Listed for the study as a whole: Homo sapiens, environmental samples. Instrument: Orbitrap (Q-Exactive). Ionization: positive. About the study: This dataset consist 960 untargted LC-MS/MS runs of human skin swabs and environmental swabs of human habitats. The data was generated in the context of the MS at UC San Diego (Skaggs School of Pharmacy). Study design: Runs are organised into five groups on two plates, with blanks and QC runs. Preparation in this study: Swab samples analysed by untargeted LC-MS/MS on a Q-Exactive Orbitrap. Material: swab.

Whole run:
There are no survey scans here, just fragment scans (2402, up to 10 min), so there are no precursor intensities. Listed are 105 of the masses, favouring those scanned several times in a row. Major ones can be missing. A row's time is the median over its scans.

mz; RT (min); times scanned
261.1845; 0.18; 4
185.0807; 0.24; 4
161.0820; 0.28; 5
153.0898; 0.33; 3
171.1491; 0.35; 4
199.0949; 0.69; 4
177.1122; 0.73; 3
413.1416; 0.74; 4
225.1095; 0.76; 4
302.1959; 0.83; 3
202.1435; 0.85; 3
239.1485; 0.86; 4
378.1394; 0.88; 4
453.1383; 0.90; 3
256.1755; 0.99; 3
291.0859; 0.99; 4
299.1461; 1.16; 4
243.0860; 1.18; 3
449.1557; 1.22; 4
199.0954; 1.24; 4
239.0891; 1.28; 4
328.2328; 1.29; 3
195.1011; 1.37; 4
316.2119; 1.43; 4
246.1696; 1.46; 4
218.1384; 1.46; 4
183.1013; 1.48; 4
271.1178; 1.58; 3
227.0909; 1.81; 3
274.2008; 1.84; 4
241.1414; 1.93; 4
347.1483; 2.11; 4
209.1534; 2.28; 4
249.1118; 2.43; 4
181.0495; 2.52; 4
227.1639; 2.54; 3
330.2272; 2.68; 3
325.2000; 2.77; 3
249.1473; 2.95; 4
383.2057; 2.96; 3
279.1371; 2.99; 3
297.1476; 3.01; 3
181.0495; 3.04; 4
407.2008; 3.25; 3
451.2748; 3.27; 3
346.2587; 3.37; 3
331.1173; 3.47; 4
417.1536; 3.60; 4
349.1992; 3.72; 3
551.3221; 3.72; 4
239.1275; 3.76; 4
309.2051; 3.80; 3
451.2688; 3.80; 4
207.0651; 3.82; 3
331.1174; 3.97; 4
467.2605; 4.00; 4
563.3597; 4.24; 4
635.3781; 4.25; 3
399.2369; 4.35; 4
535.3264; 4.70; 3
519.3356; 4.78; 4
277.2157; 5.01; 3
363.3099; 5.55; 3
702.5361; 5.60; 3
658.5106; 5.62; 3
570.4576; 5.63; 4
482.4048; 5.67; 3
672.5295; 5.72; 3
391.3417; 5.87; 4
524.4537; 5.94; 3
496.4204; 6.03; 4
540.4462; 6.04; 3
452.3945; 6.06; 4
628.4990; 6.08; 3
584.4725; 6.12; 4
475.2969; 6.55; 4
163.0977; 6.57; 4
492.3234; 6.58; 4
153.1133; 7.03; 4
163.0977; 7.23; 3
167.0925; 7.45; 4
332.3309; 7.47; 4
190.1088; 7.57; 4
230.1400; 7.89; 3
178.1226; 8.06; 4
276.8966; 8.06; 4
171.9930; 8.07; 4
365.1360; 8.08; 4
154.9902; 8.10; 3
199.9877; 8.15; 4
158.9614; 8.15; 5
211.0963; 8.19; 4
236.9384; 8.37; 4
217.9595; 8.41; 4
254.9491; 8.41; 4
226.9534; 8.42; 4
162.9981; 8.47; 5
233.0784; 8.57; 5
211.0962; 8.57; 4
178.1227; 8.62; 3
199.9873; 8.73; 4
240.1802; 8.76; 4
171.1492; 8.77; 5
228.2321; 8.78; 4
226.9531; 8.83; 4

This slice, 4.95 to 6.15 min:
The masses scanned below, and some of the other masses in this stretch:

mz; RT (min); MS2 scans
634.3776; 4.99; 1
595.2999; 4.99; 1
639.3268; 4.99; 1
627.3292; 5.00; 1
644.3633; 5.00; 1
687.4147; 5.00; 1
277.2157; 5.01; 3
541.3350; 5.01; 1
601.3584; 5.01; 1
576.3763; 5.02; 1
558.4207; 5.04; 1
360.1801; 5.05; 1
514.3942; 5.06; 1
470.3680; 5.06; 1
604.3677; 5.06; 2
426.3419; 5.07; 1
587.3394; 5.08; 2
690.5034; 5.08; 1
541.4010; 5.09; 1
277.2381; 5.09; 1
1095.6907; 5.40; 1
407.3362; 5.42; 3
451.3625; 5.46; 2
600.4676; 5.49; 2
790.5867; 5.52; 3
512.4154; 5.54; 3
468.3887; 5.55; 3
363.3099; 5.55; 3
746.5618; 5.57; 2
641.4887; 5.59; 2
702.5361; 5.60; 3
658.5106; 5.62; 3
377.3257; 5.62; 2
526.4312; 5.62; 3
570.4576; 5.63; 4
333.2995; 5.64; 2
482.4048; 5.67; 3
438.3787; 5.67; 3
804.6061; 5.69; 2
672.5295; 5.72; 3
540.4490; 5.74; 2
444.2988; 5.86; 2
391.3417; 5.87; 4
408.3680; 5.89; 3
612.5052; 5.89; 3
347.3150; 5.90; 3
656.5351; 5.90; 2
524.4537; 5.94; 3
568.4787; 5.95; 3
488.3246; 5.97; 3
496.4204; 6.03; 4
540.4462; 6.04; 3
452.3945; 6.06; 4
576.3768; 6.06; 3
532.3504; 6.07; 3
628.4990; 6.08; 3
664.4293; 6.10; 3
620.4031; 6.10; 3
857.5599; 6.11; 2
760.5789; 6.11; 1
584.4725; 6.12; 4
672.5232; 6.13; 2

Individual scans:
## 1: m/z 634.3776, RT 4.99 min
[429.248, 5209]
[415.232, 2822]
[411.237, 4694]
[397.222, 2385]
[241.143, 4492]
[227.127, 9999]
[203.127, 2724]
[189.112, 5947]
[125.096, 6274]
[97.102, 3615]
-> Best ion formula, uncertain: C31H56NO12+.
Peak assignments: 429.248: C22H37O8+; 415.232: C21H35O8+; 411.237: C22H35O7+; 397.222: C21H33O7+; 241.143: C13H21O4+; 227.127: C12H19O4+; 203.127: C10H19O4+; 189.112: C9H17O4+; 97.102: C7H13+

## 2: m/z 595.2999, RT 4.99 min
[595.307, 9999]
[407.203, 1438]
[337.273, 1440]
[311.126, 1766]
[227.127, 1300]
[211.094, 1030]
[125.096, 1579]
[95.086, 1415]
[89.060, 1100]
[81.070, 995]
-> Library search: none. No confident formula. By mass alone: 95.086 C7H11+, 89.060 C4H9O2+, 81.070 C6H9+. Commonly read as 89.060 (polyethylene glycol unit), though other structures fit.

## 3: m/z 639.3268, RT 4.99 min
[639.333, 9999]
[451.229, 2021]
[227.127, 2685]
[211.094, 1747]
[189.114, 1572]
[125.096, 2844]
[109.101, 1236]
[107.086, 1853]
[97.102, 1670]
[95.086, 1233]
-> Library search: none. No confident formula. By mass alone: 109.101 C8H13+, 107.086 C8H11+, 97.102 C7H13+, 95.086 C7H11+.

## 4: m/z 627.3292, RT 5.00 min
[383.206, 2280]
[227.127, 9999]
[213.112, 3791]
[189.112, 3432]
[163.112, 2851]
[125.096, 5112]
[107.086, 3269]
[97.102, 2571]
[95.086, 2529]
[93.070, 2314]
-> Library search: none. Tentative formulas, best first: C32H52O10P+ 0.23. By mass alone: 163.112 C11H15O+, 107.086 C8H11+, 97.102 C7H13+, 95.086 C7H11+, 93.070 C7H9+.

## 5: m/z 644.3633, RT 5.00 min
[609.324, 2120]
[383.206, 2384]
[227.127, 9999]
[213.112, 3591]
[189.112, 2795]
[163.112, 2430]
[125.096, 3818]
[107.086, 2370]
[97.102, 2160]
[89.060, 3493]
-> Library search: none. Tentative formulas, best first: C32H54NO12+ 0.66. The first would be C32H50O12 as [M+NH4]+. Under C32H54NO12+: peaks explained: 609.324 C32H49O11+, 383.206 C20H31O7+, 227.127 C12H19O4+, 213.112 C11H17O4+, 189.112 C9H17O4+, 163.112 C11H15O+, 107.086 C8H11+, 97.102 C7H13+, 89.060 C4H9O2+.

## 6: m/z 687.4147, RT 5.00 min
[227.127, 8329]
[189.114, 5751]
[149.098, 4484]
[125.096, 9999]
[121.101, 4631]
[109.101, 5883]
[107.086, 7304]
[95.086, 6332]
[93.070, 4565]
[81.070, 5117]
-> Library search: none. Tentative formulas, best first: C45H55N2O4+ 0.11. By mass alone: 121.101 C9H13+, 109.101 C8H13+, 107.086 C8H11+, 95.086 C7H11+, 93.070 C7H9+, 81.070 C6H9+.

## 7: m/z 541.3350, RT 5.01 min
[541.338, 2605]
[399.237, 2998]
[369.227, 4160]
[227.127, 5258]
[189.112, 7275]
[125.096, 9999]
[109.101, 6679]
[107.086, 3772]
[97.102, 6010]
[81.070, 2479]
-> Best ion formula, uncertain: C27H50NaO9+. This spectrum alone may not be enough to confirm it.
Peak assignments: 541.338: C27H50NaO9+ (precursor); 399.237: C21H35O7+; 369.227: C20H33O6+; 227.127: C12H19O4+; 189.112: C9H17O4+; 109.101: C8H13+; 107.086: C8H11+; 97.102: C7H13+; 81.070: C6H9+
Structure candidates for C27H50O9 [M+Na]+, most likely first: 8% CCCCCCCCC(CC(=O)O)OC(=O)CC(CCCCCCC)OC1OC(C)C(O)C(O)C1O (in silico); 3% CCCCCCCC(CC(=O)OC)OC(=O)CC(CCCCCCC)OC1OC(C)C(O)C(O)C1O (in silico); 89% not listed

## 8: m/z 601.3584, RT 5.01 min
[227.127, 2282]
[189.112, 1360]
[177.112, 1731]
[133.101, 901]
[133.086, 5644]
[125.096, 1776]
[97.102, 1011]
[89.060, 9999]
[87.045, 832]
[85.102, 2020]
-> Best ion formula, uncertain: C31H53O11+. This ion alone may not settle the call.
Peak assignments: 227.127: C12H19O4+; 189.112: C9H17O4+; 177.112: C8H17O4+; 133.101: C10H13+; 133.086: C6H13O3+; 97.102: C7H13+; 89.060: C4H9O2+; 87.045: C4H7O2+; 85.102: C6H13+

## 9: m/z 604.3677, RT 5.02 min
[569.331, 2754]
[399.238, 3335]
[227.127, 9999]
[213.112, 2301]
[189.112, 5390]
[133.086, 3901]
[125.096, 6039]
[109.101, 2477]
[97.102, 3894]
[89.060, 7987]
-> Best ion formula, uncertain: C30H54NO11+.
Peak assignments: 569.331: C30H49O10+ loss of H2O + NH3; 399.238: C21H35O7+; 227.127: C12H19O4+; 213.112: C11H17O4+; 189.112: C9H17O4+; 133.086: C6H13O3+; 109.101: C8H13+; 97.102: C7H13+; 89.060: C4H9O2+

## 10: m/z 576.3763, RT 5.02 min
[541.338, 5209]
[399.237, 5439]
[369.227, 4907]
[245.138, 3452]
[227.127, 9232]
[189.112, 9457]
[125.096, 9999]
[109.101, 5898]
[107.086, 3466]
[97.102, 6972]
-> Best ion formula, uncertain: C29H54NO10+.
Peak assignments: 541.338: C29H49O9+ loss of H2O + NH3; 399.237: C21H35O7+ loss of C8H19NO3; 369.227: C20H33O6+; 245.138: C12H21O5+; 227.127: C12H19O4+; 189.112: C9H17O4+; 109.101: C8H13+; 107.086: C8H11+; 97.102: C7H13+

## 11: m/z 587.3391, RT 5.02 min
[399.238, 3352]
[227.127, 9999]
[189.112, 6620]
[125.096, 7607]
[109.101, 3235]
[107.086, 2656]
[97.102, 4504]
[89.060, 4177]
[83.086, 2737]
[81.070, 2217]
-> Best ion formula, uncertain: C30H51O11+.
Peak assignments: 399.238: C21H35O7+ loss of C9H16O4; 227.127: C12H19O4+; 189.112: C9H17O4+; 109.101: C8H13+; 107.086: C8H11+; 97.102: C7H13+; 89.060: C4H9O2+; 83.086: C6H11+; 81.070: C6H9+

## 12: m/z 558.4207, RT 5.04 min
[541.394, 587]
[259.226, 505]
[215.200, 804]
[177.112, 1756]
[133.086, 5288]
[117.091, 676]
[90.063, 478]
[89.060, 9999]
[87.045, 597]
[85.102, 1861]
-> [M+NH4]+ of C27H56O10; best candidate, uncertain: CCCCCCCCCOCCOCCOCCOCCOCCOCCOCCOCCOCCO. Likely class: Organooxygen compounds.
Peak assignments: 541.394: C27H57O10+ loss of NH3; 259.226: C15H31O3+; 215.200: C13H27O2+; 177.112: C8H17O4+; 133.086: C6H13O3+; 117.091: C6H13O2+; 89.060: C4H9O2+; 87.045: C4H7O2+; 85.102: C6H13+
Structure candidates for C27H56O10 [M+NH4]+, most likely first: 70% CCCCCCCCCOCCOCCOCCOCCOCCOCCOCCOCCOCCO; 30% not listed

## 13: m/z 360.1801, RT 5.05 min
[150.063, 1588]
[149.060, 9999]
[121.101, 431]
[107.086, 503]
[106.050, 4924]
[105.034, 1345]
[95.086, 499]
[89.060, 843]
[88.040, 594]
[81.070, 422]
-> Best ion formula, uncertain: C20H26NO5+. This scan alone may not settle the call.
Peak assignments: 149.060: C9H9O2+; 121.101: C9H13+; 107.086: C8H11+; 105.034: C7H5O+; 95.086: C7H11+; 81.070: C6H9+

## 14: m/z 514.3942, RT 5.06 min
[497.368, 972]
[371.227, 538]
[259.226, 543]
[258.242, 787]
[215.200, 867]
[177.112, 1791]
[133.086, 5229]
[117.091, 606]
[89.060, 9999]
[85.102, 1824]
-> [M+NH4]+ of C25H52O9; best candidate, uncertain: CCCCCCCCCOCCOCCOCCOCCOCCOCCOCCOCCO. Likely class: Organooxygen compounds.
Peak assignments: 497.368: C25H53O9+ loss of NH3; 371.227: C16H35O9+ loss of C9H21N; 259.226: C15H31O3+; 258.242: C15H32NO2+; 215.200: C13H27O2+; 177.112: C8H17O4+; 133.086: C6H13O3+; 117.091: C6H13O2+; 89.060: C4H9O2+; 85.102: C6H13+
Structure candidates for C25H52O9 [M+NH4]+, most likely first: 64% CCCCCCCCCOCCOCCOCCOCCOCCOCCOCCOCCO; 36% not listed

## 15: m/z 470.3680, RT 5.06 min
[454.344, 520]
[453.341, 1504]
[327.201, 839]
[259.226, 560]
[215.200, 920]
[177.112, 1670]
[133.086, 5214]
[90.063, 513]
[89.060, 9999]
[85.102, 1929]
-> [M+NH4]+ of C23H48O8; best candidate, uncertain: CCCCCCCCCOCCOCCOCCOCCOCCOCCOCCO. Likely class: Organooxygen compounds.
Peak assignments: 453.341: C23H49O8+ loss of NH3; 327.201: C14H31O8+ loss of C9H21N; 215.200: C13H27O2+; 177.112: C8H17O4+; 133.086: C6H13O3+; 89.060: C4H9O2+; 85.102: C6H13+
Structure candidates for C23H48O8 [M+NH4]+, most likely first: 62% CCCCCCCCCOCCOCCOCCOCCOCCOCCOCCO; 38% not listed

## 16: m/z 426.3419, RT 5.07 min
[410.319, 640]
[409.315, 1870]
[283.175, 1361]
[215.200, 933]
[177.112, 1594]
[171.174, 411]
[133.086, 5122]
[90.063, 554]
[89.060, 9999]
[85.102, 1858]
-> [M+NH4]+ of C21H44O7; best candidate, uncertain: CCCCCCCCCOCCOCCOCCOCCOCCOCCO. Likely class: Organooxygen compounds.
Peak assignments: 409.315: C21H45O7+ loss of NH3; 283.175: C12H27O7+ loss of C9H21N; 215.200: C13H27O2+; 177.112: C8H17O4+; 171.174: C11H23O+; 133.086: C6H13O3+; 89.060: C4H9O2+; 85.102: C6H13+
Structure candidates for C21H44O7 [M+NH4]+, most likely first: 66% CCCCCCCCCOCCOCCOCCOCCOCCOCCO; 34% not listed

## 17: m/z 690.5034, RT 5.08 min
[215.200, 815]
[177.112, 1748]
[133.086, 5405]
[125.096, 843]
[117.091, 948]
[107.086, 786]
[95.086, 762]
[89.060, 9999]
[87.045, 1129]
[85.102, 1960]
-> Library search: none. Tentative formulas, best first: C37H73NO8P+ 0.34. By mass alone: 133.086 C6H13O3+, 117.091 C6H13O2+, 107.086 C8H11+, 95.086 C7H11+, 89.060 C4H9O2+, 87.045 C4H7O2+, 85.102 C6H13+. Commonly read as 133.086 (polyethylene glycol unit), 89.060 (polyethylene glycol unit), though other structures fit.

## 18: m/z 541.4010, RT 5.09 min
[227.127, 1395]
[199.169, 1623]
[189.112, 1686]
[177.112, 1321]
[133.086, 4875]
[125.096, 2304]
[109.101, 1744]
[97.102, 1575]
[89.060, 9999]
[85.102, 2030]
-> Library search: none. No confident formula. By mass alone: 133.086 C6H13O3+, 109.101 C8H13+, 97.102 C7H13+, 89.060 C4H9O2+, 85.102 C6H13+. Commonly read as 133.086 (polyethylene glycol unit), 89.060 (polyethylene glycol unit), though other structures fit.

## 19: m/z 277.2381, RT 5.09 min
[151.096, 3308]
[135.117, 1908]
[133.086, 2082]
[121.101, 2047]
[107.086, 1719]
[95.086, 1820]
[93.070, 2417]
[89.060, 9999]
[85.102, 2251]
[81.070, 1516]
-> [M+H]+ of C15H32O4; best candidate, uncertain: 2-[2-(2-nonoxyethoxy)ethoxy]ethanol, CCCCCCCCCOCCOCCOCCO. This scan alone may not settle the call.
Peak assignments: 151.096: C6H15O4+ loss of C9H18; 135.117: C10H15+; 121.101: C9H13+; 107.086: C8H11+; 95.086: C7H11+; 93.070: C7H9+; 85.102: C6H13+ loss of C9H20O4; 81.070: C6H9+
Structure candidates for C15H32O4 [M+H]+, most likely first: 56% 2-[2-(2-nonoxyethoxy)ethoxy]ethanol, CCCCCCCCCOCCOCCOCCO; 44% not listed

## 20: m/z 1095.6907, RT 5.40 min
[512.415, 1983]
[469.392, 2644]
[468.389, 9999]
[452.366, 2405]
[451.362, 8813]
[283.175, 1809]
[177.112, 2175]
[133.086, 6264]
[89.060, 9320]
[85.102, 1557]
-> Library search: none. No confident formula. By mass alone: 133.086 C6H13O3+, 89.060 C4H9O2+, 85.102 C6H13+. Commonly read as 133.086 (polyethylene glycol unit), 89.060 (polyethylene glycol unit), though other structures fit.

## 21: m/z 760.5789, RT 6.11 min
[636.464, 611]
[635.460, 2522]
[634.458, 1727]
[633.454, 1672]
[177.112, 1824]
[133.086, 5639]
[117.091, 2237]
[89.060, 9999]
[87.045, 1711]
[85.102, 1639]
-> Likely formula C38H78O13 ([M+NH4]+, ion C38H82NO13+).
Peak assignments: 177.112: C8H17O4+; 133.086: C6H13O3+; 117.091: C6H13O2+; 89.060: C4H9O2+; 87.045: C4H7O2+; 85.102: C6H13+
Structure candidates for C38H78O13 [M+NH4]+, most likely first: 15% CCCCCCCCCCCCCCOCCOCCOCCOCCOCCOCCOCCOCCOCCOCCOCCOCCO; 85% not listed

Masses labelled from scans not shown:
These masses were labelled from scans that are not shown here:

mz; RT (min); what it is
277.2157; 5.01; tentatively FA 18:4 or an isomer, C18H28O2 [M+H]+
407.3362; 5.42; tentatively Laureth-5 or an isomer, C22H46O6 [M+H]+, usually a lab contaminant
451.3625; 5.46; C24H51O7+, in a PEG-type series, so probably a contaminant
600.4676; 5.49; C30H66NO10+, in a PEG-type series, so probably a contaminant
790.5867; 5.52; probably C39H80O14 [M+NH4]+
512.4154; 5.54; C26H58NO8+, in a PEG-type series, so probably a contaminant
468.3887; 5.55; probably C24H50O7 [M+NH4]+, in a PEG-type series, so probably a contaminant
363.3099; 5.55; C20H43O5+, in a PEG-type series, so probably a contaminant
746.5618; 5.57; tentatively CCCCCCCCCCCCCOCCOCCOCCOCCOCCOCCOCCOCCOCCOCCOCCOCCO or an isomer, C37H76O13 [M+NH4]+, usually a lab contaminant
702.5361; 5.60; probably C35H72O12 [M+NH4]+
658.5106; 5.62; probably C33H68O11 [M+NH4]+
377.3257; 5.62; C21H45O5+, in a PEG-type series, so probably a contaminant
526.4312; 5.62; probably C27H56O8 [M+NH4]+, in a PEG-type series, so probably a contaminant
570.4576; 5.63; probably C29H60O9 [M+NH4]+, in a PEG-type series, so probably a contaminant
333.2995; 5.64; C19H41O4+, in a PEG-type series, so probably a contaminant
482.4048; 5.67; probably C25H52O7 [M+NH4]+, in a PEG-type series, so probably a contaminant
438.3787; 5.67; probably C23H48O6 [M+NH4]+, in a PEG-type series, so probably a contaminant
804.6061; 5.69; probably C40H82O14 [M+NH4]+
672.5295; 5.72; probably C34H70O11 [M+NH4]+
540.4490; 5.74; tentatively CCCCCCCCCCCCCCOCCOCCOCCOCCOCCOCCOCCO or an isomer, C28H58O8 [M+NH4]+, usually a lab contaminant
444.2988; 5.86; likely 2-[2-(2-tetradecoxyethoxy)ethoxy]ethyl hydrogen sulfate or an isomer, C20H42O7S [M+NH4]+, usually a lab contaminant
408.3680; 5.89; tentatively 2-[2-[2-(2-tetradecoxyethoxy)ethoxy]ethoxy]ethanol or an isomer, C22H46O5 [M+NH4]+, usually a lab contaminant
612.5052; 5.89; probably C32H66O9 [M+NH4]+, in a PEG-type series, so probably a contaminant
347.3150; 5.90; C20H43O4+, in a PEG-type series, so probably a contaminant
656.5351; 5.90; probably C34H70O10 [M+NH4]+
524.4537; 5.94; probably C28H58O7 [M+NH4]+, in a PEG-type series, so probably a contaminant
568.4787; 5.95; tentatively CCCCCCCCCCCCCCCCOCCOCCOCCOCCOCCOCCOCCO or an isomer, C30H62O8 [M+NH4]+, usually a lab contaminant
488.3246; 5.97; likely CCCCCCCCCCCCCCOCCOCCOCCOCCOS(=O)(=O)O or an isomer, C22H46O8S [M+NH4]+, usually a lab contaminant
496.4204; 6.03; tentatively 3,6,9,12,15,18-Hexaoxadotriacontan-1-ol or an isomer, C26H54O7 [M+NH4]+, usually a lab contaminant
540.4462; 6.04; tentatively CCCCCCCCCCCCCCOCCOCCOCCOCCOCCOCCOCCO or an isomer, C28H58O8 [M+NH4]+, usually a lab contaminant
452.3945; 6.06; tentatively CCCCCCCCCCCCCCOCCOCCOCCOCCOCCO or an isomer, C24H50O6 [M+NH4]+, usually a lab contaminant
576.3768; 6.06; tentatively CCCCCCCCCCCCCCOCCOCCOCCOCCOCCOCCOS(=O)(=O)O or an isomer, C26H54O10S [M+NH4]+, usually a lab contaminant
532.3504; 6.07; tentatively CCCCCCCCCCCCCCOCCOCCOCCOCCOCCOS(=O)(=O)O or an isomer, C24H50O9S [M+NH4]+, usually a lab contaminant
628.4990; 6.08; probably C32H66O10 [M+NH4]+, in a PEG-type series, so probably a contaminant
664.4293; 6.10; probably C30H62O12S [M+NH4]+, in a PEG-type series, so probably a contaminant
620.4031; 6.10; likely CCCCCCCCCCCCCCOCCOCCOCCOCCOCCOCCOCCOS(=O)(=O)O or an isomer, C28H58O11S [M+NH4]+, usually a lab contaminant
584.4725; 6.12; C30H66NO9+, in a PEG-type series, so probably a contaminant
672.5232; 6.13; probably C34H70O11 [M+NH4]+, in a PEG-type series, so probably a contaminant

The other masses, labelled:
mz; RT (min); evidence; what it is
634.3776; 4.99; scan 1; tentatively C31H56NO12+
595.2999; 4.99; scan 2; unlabelled
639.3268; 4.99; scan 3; unlabelled
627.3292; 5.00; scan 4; unlabelled
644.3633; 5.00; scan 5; unlabelled
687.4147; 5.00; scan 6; unlabelled
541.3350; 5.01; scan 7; tentatively C27H50NaO9+
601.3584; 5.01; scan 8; tentatively C31H53O11+
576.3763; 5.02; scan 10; tentatively C29H54NO10+
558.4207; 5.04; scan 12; tentatively CCCCCCCCCOCCOCCOCCOCCOCCOCCOCCOCCOCCO, C27H56O10 [M+NH4]+, usually a lab contaminant
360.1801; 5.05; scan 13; tentatively C20H26NO5+
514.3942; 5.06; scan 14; tentatively CCCCCCCCCOCCOCCOCCOCCOCCOCCOCCOCCO, C25H52O9 [M+NH4]+, usually a lab contaminant
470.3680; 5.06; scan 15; tentatively CCCCCCCCCOCCOCCOCCOCCOCCOCCOCCO, C23H48O8 [M+NH4]+, usually a lab contaminant
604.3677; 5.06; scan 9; tentatively C30H54NO11+
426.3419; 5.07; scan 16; tentatively CCCCCCCCCOCCOCCOCCOCCOCCOCCO, C21H44O7 [M+NH4]+, usually a lab contaminant
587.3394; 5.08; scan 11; tentatively C30H51O11+
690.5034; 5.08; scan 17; unlabelled
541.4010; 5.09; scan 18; unlabelled
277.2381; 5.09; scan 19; tentatively 2-[2-(2-nonoxyethoxy)ethoxy]ethanol, C15H32O4 [M+H]+, usually a lab contaminant
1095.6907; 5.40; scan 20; unlabelled
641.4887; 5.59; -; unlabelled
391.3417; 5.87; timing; probably [M+H]+ of the molecule that gives 408.3680 (C22H46O5), usually a lab contaminant
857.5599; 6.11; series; likely a PEG-type polymer or detergent, in a series 44.026 Da apart in neutral mass
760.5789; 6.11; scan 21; probably C38H78O13 [M+NH4]+

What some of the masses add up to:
- At 5.89 min, 2 masses probably come from one molecule, tentatively 2-[2-[2-(2-tetradecoxyethoxy)ethoxy]ethoxy]ethanol or an isomer (C22H46O5), usually a lab contaminant: 408.3680 [M+NH4]+ and 391.3417 [M+H]+.